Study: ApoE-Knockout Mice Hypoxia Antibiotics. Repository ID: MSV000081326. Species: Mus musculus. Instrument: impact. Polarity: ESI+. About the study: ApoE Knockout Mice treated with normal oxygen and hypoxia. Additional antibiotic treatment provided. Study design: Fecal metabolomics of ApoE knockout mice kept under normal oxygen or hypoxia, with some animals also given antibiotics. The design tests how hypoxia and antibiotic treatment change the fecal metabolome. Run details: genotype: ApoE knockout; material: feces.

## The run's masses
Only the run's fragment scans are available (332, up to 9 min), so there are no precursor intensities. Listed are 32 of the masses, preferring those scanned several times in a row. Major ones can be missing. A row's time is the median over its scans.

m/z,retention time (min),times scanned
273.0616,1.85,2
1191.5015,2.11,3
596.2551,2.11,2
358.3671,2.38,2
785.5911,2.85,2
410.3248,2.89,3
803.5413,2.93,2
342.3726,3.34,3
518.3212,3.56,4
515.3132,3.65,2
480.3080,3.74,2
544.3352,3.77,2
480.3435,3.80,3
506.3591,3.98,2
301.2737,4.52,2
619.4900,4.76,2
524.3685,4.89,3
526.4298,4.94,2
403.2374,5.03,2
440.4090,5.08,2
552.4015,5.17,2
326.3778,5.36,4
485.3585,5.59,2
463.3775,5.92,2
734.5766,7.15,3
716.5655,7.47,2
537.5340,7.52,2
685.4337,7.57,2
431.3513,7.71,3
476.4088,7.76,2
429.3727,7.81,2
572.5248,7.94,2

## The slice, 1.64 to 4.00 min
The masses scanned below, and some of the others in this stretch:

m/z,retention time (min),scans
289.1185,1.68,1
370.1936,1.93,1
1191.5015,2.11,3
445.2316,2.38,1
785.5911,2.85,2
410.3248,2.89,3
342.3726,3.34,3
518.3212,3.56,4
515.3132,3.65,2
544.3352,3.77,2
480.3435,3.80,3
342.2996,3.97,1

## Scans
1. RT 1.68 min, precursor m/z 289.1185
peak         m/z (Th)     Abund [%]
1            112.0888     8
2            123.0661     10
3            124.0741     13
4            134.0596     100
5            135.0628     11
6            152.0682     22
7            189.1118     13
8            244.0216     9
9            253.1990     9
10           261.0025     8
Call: C15H17N2O4+; most likely C15H16N2O4 as [M+H]+. No structure assigned. A better scan would help confirm this. Estimated probability 0.74.
Annotated peaks:
  m/z 134.0596 C8H8NO+

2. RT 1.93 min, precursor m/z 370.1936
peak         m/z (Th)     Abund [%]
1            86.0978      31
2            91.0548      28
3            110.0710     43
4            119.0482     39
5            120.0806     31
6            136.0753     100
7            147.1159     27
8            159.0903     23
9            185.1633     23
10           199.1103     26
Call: Small ions: 147.1159 C11H15+, 136.0753 C8H10NO+, 120.0806 C8H10N+, 110.0710 C5H8N3+. No confident formula. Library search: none.

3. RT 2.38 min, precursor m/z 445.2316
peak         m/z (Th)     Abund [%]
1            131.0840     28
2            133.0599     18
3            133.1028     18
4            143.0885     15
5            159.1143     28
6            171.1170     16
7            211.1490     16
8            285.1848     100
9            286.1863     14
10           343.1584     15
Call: Best ion formula, uncertain: C24H33N2O6+.

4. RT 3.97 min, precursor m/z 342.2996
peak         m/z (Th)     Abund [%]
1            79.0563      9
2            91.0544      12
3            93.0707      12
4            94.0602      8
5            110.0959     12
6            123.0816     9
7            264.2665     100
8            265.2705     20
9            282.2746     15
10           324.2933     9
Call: Composition C20H40NO3+; not identified further.

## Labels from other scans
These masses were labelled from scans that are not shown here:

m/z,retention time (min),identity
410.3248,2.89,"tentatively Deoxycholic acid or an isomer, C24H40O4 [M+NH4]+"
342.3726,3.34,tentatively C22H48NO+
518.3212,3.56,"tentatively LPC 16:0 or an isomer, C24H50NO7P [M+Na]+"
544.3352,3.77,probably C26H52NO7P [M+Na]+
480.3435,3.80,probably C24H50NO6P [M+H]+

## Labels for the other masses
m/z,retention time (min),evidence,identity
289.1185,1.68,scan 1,probably C15H16N2O4 [M+H]+
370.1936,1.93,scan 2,not assigned
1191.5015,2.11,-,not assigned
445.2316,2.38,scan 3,tentatively C24H33N2O6+
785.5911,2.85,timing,probably [2M+H]+ of the molecule that gives 410.3248 (tentatively Deoxycholic acid or an isomer)
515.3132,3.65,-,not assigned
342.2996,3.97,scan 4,probably C20H40NO3+

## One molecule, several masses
- At 2.89 min, 2 masses probably come from one molecule, tentatively Deoxycholic acid or an isomer (C24H40O4): 410.3248 [M+NH4]+ and 785.5911 [2M+H]+.